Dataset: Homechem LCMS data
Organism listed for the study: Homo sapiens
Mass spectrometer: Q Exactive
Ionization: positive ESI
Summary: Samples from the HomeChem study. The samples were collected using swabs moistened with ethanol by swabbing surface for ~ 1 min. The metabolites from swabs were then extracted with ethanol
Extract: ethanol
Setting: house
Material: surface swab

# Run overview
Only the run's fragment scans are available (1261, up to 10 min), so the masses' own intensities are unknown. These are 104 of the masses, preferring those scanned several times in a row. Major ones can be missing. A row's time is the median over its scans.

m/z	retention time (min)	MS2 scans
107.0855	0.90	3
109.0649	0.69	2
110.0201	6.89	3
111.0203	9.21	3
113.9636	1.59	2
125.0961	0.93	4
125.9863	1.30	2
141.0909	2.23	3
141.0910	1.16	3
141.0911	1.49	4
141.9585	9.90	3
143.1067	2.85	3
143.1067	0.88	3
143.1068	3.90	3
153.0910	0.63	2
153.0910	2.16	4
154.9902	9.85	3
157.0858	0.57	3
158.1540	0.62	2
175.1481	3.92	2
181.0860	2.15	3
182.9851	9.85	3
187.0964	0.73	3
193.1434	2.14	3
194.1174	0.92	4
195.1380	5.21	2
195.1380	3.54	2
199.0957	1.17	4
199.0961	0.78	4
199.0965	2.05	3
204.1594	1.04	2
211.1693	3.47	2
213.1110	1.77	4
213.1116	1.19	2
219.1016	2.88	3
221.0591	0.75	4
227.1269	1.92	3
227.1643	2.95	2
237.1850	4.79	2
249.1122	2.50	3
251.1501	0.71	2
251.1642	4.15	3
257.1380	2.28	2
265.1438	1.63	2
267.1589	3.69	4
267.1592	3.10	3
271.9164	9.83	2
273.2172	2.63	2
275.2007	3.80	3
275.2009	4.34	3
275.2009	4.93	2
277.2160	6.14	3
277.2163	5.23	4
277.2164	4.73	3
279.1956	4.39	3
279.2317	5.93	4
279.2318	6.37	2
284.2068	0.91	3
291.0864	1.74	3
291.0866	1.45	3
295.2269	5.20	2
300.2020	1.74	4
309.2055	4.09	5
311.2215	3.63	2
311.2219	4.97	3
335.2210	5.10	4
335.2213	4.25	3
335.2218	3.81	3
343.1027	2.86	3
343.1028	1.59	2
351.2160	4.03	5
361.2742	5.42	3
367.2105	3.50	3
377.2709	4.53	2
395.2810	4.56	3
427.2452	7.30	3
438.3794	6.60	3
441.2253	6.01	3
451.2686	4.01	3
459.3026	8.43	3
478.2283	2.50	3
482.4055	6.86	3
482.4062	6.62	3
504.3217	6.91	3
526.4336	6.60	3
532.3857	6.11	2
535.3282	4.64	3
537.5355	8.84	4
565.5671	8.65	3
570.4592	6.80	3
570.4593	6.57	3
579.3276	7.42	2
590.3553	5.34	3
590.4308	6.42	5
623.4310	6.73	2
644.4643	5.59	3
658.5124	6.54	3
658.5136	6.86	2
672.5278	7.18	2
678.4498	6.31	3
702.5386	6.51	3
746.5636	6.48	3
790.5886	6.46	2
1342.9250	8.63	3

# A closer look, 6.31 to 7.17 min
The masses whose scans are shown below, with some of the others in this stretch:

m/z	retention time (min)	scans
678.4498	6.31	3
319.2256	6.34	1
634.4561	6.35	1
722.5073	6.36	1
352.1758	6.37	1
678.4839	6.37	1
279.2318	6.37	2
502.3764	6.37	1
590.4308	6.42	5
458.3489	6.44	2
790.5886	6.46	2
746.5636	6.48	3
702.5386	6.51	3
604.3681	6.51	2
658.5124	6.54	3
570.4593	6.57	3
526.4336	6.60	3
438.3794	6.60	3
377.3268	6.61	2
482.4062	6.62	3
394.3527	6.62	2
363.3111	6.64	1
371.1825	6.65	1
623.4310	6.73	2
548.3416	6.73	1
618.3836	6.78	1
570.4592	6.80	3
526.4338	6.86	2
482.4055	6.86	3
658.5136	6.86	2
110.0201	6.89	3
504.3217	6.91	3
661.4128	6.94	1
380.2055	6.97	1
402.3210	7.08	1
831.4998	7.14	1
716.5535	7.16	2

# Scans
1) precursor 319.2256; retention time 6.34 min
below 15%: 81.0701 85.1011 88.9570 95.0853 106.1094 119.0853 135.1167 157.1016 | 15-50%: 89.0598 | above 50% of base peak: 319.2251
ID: Tentative composition C20H31O3+. A better scan would help confirm this.
Peaks:
319.2251 = precursor
157.1016 = C12H13+ (loss of C8H18O3)
135.1167 = C10H15+ (loss of C10H16O3)
119.0853 = C9H11+
95.0853 = C7H11+
85.1011 = C6H13+
81.0701 = C6H9+

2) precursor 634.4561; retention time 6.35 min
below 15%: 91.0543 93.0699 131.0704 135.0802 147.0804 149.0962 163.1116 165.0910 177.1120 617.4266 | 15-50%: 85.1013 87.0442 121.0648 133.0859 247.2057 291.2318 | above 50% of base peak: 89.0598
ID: Tentatively Nonoxynol-9, CCCCCCCCCc1ccc(OCCOCCOCCOCCOCCOCCOCCOCCOCCO)cc1 (C33H60O10, [M+NH4]+).
Structure candidates for C33H60O10 [M+NH4]+, most likely first:
Nonoxynol-9, CCCCCCCCCc1ccc(OCCOCCOCCOCCOCCOCCOCCOCCOCCO)cc1: 0.52
CCCCCCC(C)(C)c1ccc(OCCOCCOCCOCCOCCOCCOCCOCCOCCO)cc1: 0.08
CCC(C)CC(C)(CC)c1ccc(OCCOCCOCCOCCOCCOCCOCCOCCOCCO)cc1: 0.06
CCC(C)CCC(CC)c1ccc(OCCOCCOCCOCCOCCOCCOCCOCCOCCO)cc1: 0.06
something else: 0.28
Peaks:
617.4266 = C33H61O10+ (loss of NH3)
291.2318 = C19H31O2+
247.2057 = C17H27O+
177.1120 = C8H17O4+
165.0910 = C10H13O2+
163.1116 = C11H15O+
149.0962 = C10H13O+
147.0804 = C10H11O+
135.0802 = C9H11O+
133.0859 = C6H13O3+
131.0704 = C6H11O3+
121.0648 = C8H9O+
93.0699 = C7H9+
91.0543 = C7H7+
89.0598 = C4H9O2+
87.0442 = C4H7O2+
85.1013 = C6H13+

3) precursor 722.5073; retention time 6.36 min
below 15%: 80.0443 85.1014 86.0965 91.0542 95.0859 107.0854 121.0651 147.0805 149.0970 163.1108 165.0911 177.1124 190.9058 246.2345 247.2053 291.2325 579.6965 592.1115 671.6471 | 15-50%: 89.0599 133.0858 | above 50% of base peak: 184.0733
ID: Low-mass fragments fit 133.0858 C6H13O3+, 121.0651 C8H9O+, 107.0854 C8H11+, 95.0859 C7H11+, 91.0542 C7H7+, 89.0599 C4H9O2+, 86.0965 C5H12N+, 85.1014 C6H13+. Commonly read as 133.0858 (polyethylene glycol unit), 89.0599 (polyethylene glycol unit), though other structures fit.

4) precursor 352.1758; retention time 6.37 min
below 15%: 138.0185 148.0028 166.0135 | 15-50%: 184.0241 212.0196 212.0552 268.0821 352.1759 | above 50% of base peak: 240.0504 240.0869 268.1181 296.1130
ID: Tentative composition C18H26NO6+.
Peaks:
352.1759 = precursor
296.1130 = C14H18NO6+ (loss of C4H8)
268.1181 = C13H18NO5+ (loss of C5H8O)
268.0821 = C12H14NO6+ (loss of C6H12)
240.0869 = C11H14NO5+ (loss of C7H12O)
240.0504 = C10H10NO6+ (loss of C8H16)
212.0552 = C9H10NO5+ (loss of C9H16O)
212.0196 = C8H6NO6+ (loss of C10H20)
184.0241 = C7H6NO5+ (loss of C11H20O)
166.0135 = C7H4NO4+ (loss of C11H22O2)
138.0185 = C6H4NO3+

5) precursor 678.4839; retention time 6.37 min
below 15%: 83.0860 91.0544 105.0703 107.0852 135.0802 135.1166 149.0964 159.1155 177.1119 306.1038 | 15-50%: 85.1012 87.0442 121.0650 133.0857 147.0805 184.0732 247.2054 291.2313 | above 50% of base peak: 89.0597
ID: Low-mass fragments fit 149.0964 C10H13O+, 135.1166 C10H15+, 135.0802 C9H11O+, 133.0857 C6H13O3+, 121.0650 C8H9O+, 107.0852 C8H11+, 105.0703 C8H9+, 91.0544 C7H7+, 89.0597 C4H9O2+, 87.0442 C4H7O2+, 85.1012 C6H13+, 83.0860 C6H11+. Commonly read as 133.0857 (polyethylene glycol unit), 89.0597 (polyethylene glycol unit), though other structures fit.

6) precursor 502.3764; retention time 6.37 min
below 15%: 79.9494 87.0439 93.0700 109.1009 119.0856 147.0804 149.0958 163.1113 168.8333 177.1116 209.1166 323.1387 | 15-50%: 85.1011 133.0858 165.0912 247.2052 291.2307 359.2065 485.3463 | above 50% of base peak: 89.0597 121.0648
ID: Likely formula C27H48O7 ([M+NH4]+, ion C27H52NO7+). Likely class: Benzene and substituted derivatives.
Structure candidates for C27H48O7 [M+NH4]+, most likely first:
CCCCCCC(C)(C)c1ccc(OCCOCCOCCOCCOCCOCCO)cc1: 0.21
CCCCCCCCCc1ccc(OCCOCCOCCOCCOCCOCCO)cc1: 0.14
something else: 0.65
Peaks:
485.3463 = C27H49O7+ (loss of NH3)
359.2065 = C18H31O7+ (loss of C9H21N)
247.2052 = C17H27O+
209.1166 = C12H17O3+
165.0912 = C10H13O2+
163.1113 = C11H15O+
149.0958 = C10H13O+
147.0804 = C10H11O+
121.0648 = C8H9O+
119.0856 = C9H11+
109.1009 = C8H13+
93.0700 = C7H9+
87.0439 = C4H7O2+
85.1011 = C6H13+

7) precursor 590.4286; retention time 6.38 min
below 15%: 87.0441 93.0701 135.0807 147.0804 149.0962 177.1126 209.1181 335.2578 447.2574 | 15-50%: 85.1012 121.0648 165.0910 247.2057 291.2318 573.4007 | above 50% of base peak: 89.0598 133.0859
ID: Tentatively CCCCCCCCCc1ccc(OCCOCCOCCOCCOCCOCCOCCOCCO)cc1 or a related isomer (C31H56O9, [M+NH4]+). Likely class: Phenol ethers.
Structure candidates for C31H56O9 [M+NH4]+, most likely first:
CCCCCCCCCc1ccc(OCCOCCOCCOCCOCCOCCOCCOCCO)cc1: 0.30
CCCCCCC(C)(C)c1ccc(OCCOCCOCCOCCOCCOCCOCCOCCO)cc1: 0.20
something else: 0.50
Peaks:
573.4007 = C31H57O9+ (loss of NH3)
447.2574 = C22H39O9+ (loss of C9H21N)
291.2318 = C19H31O2+
247.2057 = C17H27O+
209.1181 = C12H17O3+
165.0910 = C10H13O2+
149.0962 = C10H13O+
147.0804 = C10H11O+
135.0807 = C9H11O+
121.0648 = C8H9O+
93.0701 = C7H9+
87.0441 = C4H7O2+
85.1012 = C6H13+

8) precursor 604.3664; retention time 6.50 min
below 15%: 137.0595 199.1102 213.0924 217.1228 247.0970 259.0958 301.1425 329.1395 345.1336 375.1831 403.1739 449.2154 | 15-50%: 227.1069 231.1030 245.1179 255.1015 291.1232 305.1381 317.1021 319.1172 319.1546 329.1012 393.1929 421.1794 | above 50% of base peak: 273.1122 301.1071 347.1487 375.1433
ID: No confident match or formula.

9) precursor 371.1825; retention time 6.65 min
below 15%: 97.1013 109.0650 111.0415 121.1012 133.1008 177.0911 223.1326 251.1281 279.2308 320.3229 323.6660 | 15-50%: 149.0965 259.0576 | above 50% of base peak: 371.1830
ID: Tentative composition C20H28NaO5+.
Peaks:
371.1830 = precursor
259.0576 = C12H12NaO5+ (loss of C8H16)
251.1281 = C14H19O4+ (loss of C6H9NaO)
223.1326 = C13H19O3+ (loss of C7H9NaO2)
177.0911 = C11H13O2+ (loss of C9H15NaO3)
149.0965 = C10H13O+
133.1008 = C10H13+
121.1012 = C9H13+
111.0415 = C4H8NaO2+
109.0650 = C7H9O+
97.1013 = C7H13+

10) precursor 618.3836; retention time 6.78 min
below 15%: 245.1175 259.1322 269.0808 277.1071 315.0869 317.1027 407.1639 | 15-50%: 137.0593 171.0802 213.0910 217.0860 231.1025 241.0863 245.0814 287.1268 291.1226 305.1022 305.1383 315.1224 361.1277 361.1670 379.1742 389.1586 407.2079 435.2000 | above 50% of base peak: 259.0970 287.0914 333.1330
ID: No annotation.

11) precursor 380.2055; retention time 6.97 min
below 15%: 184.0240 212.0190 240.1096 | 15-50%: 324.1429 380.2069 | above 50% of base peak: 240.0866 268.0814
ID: Mass differences fit C4H8 to 324.1429. Formula candidates: C20H30NO6+, score 0.13.

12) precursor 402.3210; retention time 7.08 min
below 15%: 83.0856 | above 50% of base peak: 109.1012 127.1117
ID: The ion is C22H44NO5+.
Peaks:
127.1117 = C8H15O+
109.1012 = C8H13+
83.0856 = C6H11+

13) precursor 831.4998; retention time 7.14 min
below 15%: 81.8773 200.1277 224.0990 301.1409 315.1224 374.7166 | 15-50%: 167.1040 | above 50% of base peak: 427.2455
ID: The ion is C48H72NaO10+. Likely class: Benzene and substituted derivatives.
Peaks:
427.2455 = C24H36NaO5+
315.1224 = C18H19O5+
301.1409 = C16H22NaO4+
167.1040 = C8H16NaO2+

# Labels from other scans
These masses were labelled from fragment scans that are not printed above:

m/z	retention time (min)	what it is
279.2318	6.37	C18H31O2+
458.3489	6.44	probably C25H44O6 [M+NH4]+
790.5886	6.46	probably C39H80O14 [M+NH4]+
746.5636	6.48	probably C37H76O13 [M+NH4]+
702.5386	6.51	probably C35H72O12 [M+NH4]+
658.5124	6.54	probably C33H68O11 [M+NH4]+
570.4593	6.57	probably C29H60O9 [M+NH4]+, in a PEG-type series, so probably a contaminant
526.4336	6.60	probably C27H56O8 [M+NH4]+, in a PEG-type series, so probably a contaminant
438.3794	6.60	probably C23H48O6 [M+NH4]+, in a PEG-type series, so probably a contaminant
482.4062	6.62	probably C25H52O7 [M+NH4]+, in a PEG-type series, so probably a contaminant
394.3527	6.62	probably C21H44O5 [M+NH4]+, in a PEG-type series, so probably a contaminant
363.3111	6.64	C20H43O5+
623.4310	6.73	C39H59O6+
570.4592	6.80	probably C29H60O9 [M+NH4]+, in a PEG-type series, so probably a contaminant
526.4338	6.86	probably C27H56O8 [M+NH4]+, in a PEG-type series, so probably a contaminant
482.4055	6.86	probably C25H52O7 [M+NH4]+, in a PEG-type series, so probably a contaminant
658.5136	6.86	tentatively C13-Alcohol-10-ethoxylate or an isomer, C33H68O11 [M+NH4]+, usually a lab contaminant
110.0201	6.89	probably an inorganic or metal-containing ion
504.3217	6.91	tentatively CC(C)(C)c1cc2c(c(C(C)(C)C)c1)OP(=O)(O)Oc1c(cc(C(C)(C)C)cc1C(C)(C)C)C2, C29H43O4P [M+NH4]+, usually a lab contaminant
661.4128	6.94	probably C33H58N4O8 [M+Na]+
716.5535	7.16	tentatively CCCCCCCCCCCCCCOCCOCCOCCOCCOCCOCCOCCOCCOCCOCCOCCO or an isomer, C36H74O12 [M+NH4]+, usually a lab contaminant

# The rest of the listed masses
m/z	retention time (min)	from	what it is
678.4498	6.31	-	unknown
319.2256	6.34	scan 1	tentatively C20H31O3+
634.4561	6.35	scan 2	tentatively Nonoxynol-9, C33H60O10 [M+NH4]+, usually a lab contaminant
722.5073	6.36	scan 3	unknown
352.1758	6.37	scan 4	tentatively C18H26NO6+
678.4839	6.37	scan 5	unknown
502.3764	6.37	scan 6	probably C27H48O7 [M+NH4]+
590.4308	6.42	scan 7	tentatively CCCCCCCCCc1ccc(OCCOCCOCCOCCOCCOCCOCCOCCO)cc1 or an isomer, C31H56O9 [M+NH4]+, usually a lab contaminant
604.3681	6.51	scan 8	unknown
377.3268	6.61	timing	probably [M+H]+ of the molecule that gives 394.3527 (C21H44O5), in a PEG-type series, so probably a contaminant
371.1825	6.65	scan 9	tentatively C20H28NaO5+
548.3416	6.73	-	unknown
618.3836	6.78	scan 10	unknown
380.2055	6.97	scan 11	unknown
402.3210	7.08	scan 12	C22H44NO5+
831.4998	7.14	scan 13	C48H72NaO10+

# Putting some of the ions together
- At 6.62 min, 2 masses probably come from one molecule, C21H44O5, in a PEG-type series, so probably a contaminant: 394.3527 [M+NH4]+ and 377.3268 [M+H]+.